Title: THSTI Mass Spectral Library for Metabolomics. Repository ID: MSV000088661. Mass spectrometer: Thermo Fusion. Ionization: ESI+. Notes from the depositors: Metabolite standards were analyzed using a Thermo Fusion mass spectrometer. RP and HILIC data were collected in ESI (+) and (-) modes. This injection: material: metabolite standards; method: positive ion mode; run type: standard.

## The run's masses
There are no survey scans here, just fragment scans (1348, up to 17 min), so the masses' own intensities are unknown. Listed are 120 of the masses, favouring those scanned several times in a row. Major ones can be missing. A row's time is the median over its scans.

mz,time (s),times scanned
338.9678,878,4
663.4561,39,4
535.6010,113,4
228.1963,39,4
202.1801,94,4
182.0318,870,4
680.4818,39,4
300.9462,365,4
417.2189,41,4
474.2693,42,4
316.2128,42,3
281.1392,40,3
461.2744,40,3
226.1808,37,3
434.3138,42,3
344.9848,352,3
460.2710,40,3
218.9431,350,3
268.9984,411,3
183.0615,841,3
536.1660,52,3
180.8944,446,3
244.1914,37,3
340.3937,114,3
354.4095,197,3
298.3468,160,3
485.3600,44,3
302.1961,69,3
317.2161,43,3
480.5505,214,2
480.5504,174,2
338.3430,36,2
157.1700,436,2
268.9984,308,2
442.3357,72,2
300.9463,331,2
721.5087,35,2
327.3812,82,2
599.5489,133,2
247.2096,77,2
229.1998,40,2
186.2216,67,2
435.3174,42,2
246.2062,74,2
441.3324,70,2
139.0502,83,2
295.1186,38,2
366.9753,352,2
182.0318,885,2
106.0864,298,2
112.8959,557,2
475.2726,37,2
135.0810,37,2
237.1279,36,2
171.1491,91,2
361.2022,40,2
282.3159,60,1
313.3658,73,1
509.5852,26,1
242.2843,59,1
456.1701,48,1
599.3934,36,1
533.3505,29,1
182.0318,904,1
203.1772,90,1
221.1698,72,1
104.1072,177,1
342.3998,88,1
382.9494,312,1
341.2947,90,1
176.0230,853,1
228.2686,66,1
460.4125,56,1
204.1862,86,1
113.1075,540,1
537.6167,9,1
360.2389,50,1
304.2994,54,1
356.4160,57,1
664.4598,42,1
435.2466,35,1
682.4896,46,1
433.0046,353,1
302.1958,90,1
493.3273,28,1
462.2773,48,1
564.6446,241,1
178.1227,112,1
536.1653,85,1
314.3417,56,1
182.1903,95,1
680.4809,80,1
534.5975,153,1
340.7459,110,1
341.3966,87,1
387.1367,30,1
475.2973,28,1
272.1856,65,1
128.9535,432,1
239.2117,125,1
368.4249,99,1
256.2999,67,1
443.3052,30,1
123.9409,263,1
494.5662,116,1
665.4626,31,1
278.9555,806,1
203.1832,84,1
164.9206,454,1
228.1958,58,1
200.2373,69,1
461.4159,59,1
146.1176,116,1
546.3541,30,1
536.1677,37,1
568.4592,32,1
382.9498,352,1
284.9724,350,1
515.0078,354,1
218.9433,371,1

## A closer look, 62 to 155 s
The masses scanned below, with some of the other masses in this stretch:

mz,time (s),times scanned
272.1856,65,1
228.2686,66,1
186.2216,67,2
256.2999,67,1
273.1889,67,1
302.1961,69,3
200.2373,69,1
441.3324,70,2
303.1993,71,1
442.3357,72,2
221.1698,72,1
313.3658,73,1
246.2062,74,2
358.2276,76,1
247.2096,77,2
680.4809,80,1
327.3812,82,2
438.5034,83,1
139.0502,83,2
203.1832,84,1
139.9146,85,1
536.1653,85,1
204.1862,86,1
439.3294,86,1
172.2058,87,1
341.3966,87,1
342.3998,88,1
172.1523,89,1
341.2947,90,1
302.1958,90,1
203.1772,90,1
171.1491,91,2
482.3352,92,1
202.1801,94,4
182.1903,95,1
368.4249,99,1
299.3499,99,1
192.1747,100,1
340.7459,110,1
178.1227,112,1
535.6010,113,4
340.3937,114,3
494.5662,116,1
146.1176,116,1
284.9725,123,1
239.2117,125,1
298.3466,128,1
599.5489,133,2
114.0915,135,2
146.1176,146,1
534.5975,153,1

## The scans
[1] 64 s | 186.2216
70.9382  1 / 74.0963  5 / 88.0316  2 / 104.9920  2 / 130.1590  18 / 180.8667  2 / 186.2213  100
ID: Composition C12H28N+; not identified further. Confidence 1.00. Likely class: Organonitrogen compounds.

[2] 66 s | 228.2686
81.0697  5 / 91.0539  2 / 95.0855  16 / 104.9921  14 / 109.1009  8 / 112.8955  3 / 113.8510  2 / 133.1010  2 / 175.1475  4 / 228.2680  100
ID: No confident match or formula.

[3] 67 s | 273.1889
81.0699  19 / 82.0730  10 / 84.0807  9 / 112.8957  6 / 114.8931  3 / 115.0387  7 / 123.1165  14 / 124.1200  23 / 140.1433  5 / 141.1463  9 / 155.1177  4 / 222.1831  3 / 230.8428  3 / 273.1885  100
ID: Mass differences fit C5H8O4 to 141.1463. Small ions: 123.1165 C9H15+, 81.0699 C6H9+.

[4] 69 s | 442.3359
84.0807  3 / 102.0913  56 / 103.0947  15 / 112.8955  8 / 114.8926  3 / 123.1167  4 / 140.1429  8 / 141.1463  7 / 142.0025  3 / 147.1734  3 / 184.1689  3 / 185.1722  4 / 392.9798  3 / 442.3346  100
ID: C24H45N2O5+; most likely C24H44N2O5 as [M+H]+. No structure assigned. The selected precursor is its M+1 isotope peak. Confidence 0.73.

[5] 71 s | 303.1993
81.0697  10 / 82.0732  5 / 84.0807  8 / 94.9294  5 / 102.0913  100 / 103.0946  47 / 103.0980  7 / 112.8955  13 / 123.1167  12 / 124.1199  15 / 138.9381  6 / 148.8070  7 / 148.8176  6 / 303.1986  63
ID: Ion formula probably C15H28NO5+. The selected precursor is its M+1 isotope peak. Confidence 0.63.

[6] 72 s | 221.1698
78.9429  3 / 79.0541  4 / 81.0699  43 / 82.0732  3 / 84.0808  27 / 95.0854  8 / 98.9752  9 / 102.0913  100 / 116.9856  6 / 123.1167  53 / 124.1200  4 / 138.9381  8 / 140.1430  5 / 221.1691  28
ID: Small ions: 102.0913 C5H12NO+.

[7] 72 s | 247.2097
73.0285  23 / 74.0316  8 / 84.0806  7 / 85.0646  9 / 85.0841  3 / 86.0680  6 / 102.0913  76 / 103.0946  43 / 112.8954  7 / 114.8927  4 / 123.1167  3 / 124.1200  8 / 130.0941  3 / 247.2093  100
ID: Ion formula probably C13H28NO3+. The selected precursor is its M+1 isotope peak. Confidence 0.77.

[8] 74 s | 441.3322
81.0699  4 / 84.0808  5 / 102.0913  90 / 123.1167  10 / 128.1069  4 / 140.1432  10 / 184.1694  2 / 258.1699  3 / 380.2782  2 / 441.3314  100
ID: C24H45N2O5+; most likely C24H44N2O5 as [M+H]+. No structure assigned. Confidence 0.90. Likely class: Piperidines.
Structure candidates for C24H44N2O5 [M+H]+, most likely first:
- 0.16 CC1(C)CC(OC(=O)CCC(=O)OC2CC(C)(C)N(CCO)C(C)(C)C2)CC(C)(C)N1 (in silico)
- 0.84 other

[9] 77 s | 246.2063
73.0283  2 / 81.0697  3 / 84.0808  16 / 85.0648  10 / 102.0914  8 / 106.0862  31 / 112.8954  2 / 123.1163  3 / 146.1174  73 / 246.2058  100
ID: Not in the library, but it fragments like 4-Hydroxy-1-(2-hydroxyethyl)-2,2,6,6-tetramethylpiperidine (CC1(C)CC(O)CC(C)(C)N1CCO) offset by +44.0262 = +C2H4O. So [M+H]+ of C13H27NO3. The scaffold is a hypothesis.

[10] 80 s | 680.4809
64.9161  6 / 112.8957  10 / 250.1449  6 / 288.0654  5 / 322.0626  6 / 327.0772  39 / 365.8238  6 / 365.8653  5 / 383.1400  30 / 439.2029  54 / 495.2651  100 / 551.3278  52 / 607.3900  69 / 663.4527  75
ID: Mass differences fit NH3 to 663.4527. Assigned product ions: 663.4527 C42H64O4P+, 607.3900 C38H56O4P+, 495.2651 C30H40O4P+, 439.2029 C26H32O4P+. [M+NH4]+ of C42H63O4P, probably Tris(2,4-di-tert-butylphenyl)phosphate, CC(C)(C)c1ccc(OP(=O)(Oc2ccc(C(C)(C)C)cc2C(C)(C)C)Oc2ccc(C(C)(C)C)cc2C(C)(C)C)c(C(C)(C)C)c1. Confidence 0.82. Likely class: Organic phosphoric acids and derivatives.
Structure candidates for C42H63O4P [M+NH4]+, most likely first:
- 0.82 Tris(2,4-di-tert-butylphenyl)phosphate, CC(C)(C)c1ccc(OP(=O)(Oc2ccc(C(C)(C)C)cc2C(C)(C)C)Oc2ccc(C(C)(C)C)cc2C(C)(C)C)c(C(C)(C)C)c1
- 0.18 other

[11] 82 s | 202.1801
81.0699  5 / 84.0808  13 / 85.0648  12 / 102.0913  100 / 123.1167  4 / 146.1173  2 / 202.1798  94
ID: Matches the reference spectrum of 4-Hydroxy-1-(2-hydroxyethyl)-2,2,6,6-tetramethylpiperidine. Formula C11H23NO2, ion [M+H]+, structure OC1CC(C)(C)N(CCO)C(C)(C)C1.

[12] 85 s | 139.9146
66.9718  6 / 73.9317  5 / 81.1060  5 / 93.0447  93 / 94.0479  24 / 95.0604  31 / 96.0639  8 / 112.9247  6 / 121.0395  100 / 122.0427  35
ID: No annotation.

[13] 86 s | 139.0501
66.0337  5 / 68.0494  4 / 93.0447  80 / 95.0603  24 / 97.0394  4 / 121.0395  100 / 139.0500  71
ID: Neutral losses: H2O (water) to 121.0395, CO2 (carbon dioxide) to 95.0603, CH2O2 (formic acid (or H2O + CO)) to 93.0447. Urocanic acid, C6H6N2O2, [M+H]+, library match (level 2). SMILES O=C(O)C=Cc1c[nH]cn1. (Organoheterocyclic compounds / Azoles)

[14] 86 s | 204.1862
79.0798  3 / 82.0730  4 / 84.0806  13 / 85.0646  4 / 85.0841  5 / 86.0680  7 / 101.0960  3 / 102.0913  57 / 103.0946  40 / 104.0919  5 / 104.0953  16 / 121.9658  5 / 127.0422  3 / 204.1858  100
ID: No confident match or formula.

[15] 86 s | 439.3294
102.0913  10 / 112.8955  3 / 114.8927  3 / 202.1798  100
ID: Small ions: 102.0913 C5H12NO+. Tentative formulas, best first: C23H43N4O4+, score 0.37.

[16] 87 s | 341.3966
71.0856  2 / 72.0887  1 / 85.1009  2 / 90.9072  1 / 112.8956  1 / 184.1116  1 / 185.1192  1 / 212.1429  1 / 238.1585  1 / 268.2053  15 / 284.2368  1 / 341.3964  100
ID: Small ions: 85.1009 C6H13+, 71.0856 C5H11+.

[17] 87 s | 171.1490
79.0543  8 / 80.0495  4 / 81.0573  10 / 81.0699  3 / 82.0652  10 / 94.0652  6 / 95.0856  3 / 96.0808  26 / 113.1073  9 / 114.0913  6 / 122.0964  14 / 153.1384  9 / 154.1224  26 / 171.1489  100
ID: Fragments: 154.1224 C9H16NO+, 122.0964 C8H12N+, 96.0808 C6H10N+, 82.0652 C5H8N+. C9H19N2O+; most likely C9H18N2O as [M+H]+. No structure assigned. Confidence 0.99.

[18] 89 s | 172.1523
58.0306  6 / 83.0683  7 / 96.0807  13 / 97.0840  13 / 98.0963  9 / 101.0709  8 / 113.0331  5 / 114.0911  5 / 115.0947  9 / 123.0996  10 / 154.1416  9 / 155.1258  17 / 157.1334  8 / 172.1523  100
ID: Mass differences fit NH3 to 155.1258, H2O to 154.1416. Ion formula probably C9H19N2O+. The selected precursor is its M+1 isotope peak.

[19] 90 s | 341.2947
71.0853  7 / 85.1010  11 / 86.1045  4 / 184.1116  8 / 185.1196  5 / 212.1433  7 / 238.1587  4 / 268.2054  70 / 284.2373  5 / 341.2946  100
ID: Small ions: 85.1010 C6H13+, 71.0853 C5H11+. Tentative formulas, best first: C23H37N2+, score 0.44.

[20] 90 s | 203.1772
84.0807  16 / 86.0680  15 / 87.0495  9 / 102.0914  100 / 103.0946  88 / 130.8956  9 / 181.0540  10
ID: Possibly a dimer of the ion at 102.0914. Small ions: 102.0914 C5H12NO+, 84.0807 C5H10N+. Often a marker: 84.0807 (lysine or pipecolate immonium); isomers are possible.

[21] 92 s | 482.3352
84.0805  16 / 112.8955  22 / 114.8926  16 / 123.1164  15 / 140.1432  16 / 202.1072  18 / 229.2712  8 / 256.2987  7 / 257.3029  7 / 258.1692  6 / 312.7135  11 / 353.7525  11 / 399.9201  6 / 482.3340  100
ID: Small ions: 140.1432 C9H18N+, 123.1164 C9H15+, 84.0805 C5H10N+. Often a marker: 84.0805 (lysine or pipecolate immonium); isomers are possible.

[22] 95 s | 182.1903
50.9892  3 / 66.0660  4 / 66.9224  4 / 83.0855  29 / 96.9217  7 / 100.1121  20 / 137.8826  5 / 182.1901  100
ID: Composition C12H24N+; not identified further. Confidence 1.00.

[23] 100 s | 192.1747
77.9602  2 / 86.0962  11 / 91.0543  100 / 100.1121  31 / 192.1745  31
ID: [M]+ of C13H22N, probably Benzyl-triethylammonium, CC[N+](CC)(CC)Cc1ccccc1. Confidence 0.74. Likely class: Benzene and substituted derivatives.
Structure candidates for C13H22N [M]+, most likely first:
- 0.74 Benzyl-triethylammonium, CC[N+](CC)(CC)Cc1ccccc1
- 0.26 other

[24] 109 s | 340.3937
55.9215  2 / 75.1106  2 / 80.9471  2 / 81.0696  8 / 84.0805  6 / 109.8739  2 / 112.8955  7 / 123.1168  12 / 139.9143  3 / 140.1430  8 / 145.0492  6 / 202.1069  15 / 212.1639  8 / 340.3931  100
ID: Small ions: 140.1430 C9H18N+, 123.1168 C9H15+, 84.0805 C5H10N+, 81.0696 C6H9+. Often a marker: 84.0805 (lysine or pipecolate immonium); isomers are possible.

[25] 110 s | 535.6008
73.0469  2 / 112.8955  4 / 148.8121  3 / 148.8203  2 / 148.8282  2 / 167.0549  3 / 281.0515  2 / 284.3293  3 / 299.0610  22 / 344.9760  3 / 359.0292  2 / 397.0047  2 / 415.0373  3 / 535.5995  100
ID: Reads as siloxane background ion. A better scan would help confirm this. Confidence 0.92.

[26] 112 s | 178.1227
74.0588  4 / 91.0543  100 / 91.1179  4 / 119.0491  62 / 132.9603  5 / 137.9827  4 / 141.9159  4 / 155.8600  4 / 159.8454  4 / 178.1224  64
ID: Assigned product ions: 119.0491 C8H7O+, 91.0543 C7H7+. Composition C11H16NO+; not identified further. Confidence 0.99.
Structure candidates for C11H16NO [M]+, most likely first:
- 0.38 (2-formylphenyl)methyl-trimethylazanium, C[N+](C)(C)Cc1ccccc1C=O
- 0.25 (4-formylphenyl)methyl-trimethylazanium, C[N+](C)(C)Cc1ccc(C=O)cc1
- 0.05 trimethyl-(2-oxo-1-phenylethyl)azanium, C[N+](C)(C)C(C=O)c1ccccc1
- 0.05 trimethyl(phenacyl)azanium, C[N+](C)(C)CC(=O)c1ccccc1
- 0.27 other

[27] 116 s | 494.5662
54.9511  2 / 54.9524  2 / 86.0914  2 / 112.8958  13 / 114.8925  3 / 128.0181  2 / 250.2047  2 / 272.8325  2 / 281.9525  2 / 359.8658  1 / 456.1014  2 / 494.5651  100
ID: Reads as inorganic or metal-containing ion. Confidence 0.65.

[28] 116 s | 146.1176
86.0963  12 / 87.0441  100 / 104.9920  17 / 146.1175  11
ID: Assigned product ions: 87.0441 C4H7O2+, 86.0963 C5H12N+. Composition C7H16NO2+; not identified further. Confidence 1.00.

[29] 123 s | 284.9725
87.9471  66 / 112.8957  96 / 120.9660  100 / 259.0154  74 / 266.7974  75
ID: Reads as inorganic or metal-containing ion. Confidence 0.65.

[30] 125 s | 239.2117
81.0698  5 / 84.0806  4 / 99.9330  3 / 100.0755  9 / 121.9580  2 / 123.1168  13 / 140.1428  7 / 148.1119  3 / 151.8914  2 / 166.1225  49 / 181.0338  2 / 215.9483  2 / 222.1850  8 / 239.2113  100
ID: Fragment formulas: 166.1225 C10H16NO+, 123.1168 C9H15+, 100.0755 C5H10NO+. C14H27N2O+; most likely C14H26N2O as [M+H]+. No structure assigned. Confidence 0.86.
Structure candidates for C14H26N2O [M+H]+, most likely first:
- 0.41 1-(2,2,6,6-tetramethylpiperidin-4-yl)piperidin-2-one, CC1(C)CC(N2CCCCC2=O)CC(C)(C)N1
- 0.03 3-methyl-N-(2,2,6,6-tetramethylpiperidin-4-yl)but-2-enamide, CC(C)=CC(=O)NC1CC(C)(C)NC(C)(C)C1
- 0.56 other

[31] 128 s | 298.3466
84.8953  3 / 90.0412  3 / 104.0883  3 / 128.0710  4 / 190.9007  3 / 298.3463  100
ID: Ion formula probably C20H44N+. A better scan would help confirm this.

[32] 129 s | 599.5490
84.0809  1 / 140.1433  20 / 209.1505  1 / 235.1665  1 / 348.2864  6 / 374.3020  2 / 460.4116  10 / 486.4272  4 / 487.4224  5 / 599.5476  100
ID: C35H67N8+; most likely C35H66N8 as [M+H]+. No structure assigned. Confidence 0.88. Likely class: Organonitrogen compounds.
Structure candidates for C35H66N8 [M+H]+, most likely first:
- 0.25 CC(C)(C)CC(C)(C)Nc1nc2nc(n1)N(C1CC(C)(C)NC(C)(C)C1)CCCCCCN2C1CC(C)(C)NC(C)(C)C1
- 0.06 Cc1nc(NC2CCCCC2)nc(N(CCCCCCN(C)C2CC(C)(C)NC(C)(C)C2)C2CC(C)(C)NC(C)(C)C2)n1
- 0.69 other

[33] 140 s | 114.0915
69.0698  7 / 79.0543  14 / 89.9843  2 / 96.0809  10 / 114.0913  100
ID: Mass differences fit H2O to 96.0809, H2O + NH3 to 79.0543, CH3NO to 69.0698. [M+H]+ of C6H11NO, probably Caprolactam, OC1=NCCCCC1. Confidence 0.70.
Structure candidates for C6H11NO [M+H]+, most likely first:
- 0.70 Caprolactam, OC1=NCCCCC1
- 0.30 other

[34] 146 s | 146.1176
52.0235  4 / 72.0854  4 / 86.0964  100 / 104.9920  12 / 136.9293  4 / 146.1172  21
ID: Composition C7H16NO2+; not identified further. Confidence 0.99. Likely class: Carboxylic acids and derivatives.

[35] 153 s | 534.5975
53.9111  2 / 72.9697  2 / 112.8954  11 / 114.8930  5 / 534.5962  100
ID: Reads as inorganic or metal-containing ion. Confidence 0.65.

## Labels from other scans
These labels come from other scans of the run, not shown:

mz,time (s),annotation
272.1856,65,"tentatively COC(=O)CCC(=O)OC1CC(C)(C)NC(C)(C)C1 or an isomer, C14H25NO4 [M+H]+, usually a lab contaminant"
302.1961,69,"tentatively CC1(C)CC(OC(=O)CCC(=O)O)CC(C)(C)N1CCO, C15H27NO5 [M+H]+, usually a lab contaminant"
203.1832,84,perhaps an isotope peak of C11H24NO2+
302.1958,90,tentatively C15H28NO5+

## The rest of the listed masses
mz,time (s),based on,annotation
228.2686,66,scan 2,unknown
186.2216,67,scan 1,C12H28N+
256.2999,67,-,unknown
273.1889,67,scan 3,unknown
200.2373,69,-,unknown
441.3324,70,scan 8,probably C24H44N2O5 [M+H]+
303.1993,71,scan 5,perhaps an isotope peak of C15H28NO5+
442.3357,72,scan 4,perhaps an isotope peak of C24H45N2O5+
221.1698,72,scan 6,unknown
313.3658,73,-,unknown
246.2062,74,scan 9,probably C13H27NO3 [M+H]+
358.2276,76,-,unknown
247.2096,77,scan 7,perhaps an isotope peak of C13H28NO3+
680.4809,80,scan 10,"likely Tris(2,4-di-tert-butylphenyl)phosphate, C42H63O4P [M+NH4]+, usually a lab contaminant"
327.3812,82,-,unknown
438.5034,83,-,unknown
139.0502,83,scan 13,"putatively Urocanic acid, C6H6N2O2 [M+H]+"
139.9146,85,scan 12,unknown
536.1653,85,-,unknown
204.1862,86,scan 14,unknown
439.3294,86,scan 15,unknown
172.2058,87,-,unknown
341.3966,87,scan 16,unknown
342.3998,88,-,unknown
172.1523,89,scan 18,perhaps an isotope peak of C9H19N2O+
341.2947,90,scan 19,unknown
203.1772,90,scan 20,unknown
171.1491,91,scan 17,probably C9H18N2O [M+H]+
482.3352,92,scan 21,unknown
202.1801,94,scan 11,"putatively 4-Hydroxy-1-(2-hydroxyethyl)-2,2,6,6-tetramethylpiperidine, C11H23NO2 [M+H]+, usually a lab contaminant"
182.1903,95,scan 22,C12H24N+
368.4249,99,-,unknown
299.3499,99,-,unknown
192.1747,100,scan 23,"likely Benzyl-triethylammonium, C13H22N [M]+, usually a lab contaminant"
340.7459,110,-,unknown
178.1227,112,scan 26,C11H16NO+
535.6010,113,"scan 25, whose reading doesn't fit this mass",unknown
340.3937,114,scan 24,unknown
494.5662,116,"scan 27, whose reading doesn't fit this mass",unknown
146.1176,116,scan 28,C7H16NO2+
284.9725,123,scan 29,probably an inorganic or metal-containing ion
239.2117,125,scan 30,probably C14H26N2O [M+H]+
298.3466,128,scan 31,tentatively C20H44N+
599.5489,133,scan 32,probably C35H66N8 [M+H]+
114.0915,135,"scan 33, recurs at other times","likely Caprolactam, C6H11NO [M+H]+, usually a lab contaminant (perhaps background, or a peak's tail)"
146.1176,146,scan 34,C7H16NO2+
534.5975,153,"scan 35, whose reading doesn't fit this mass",unknown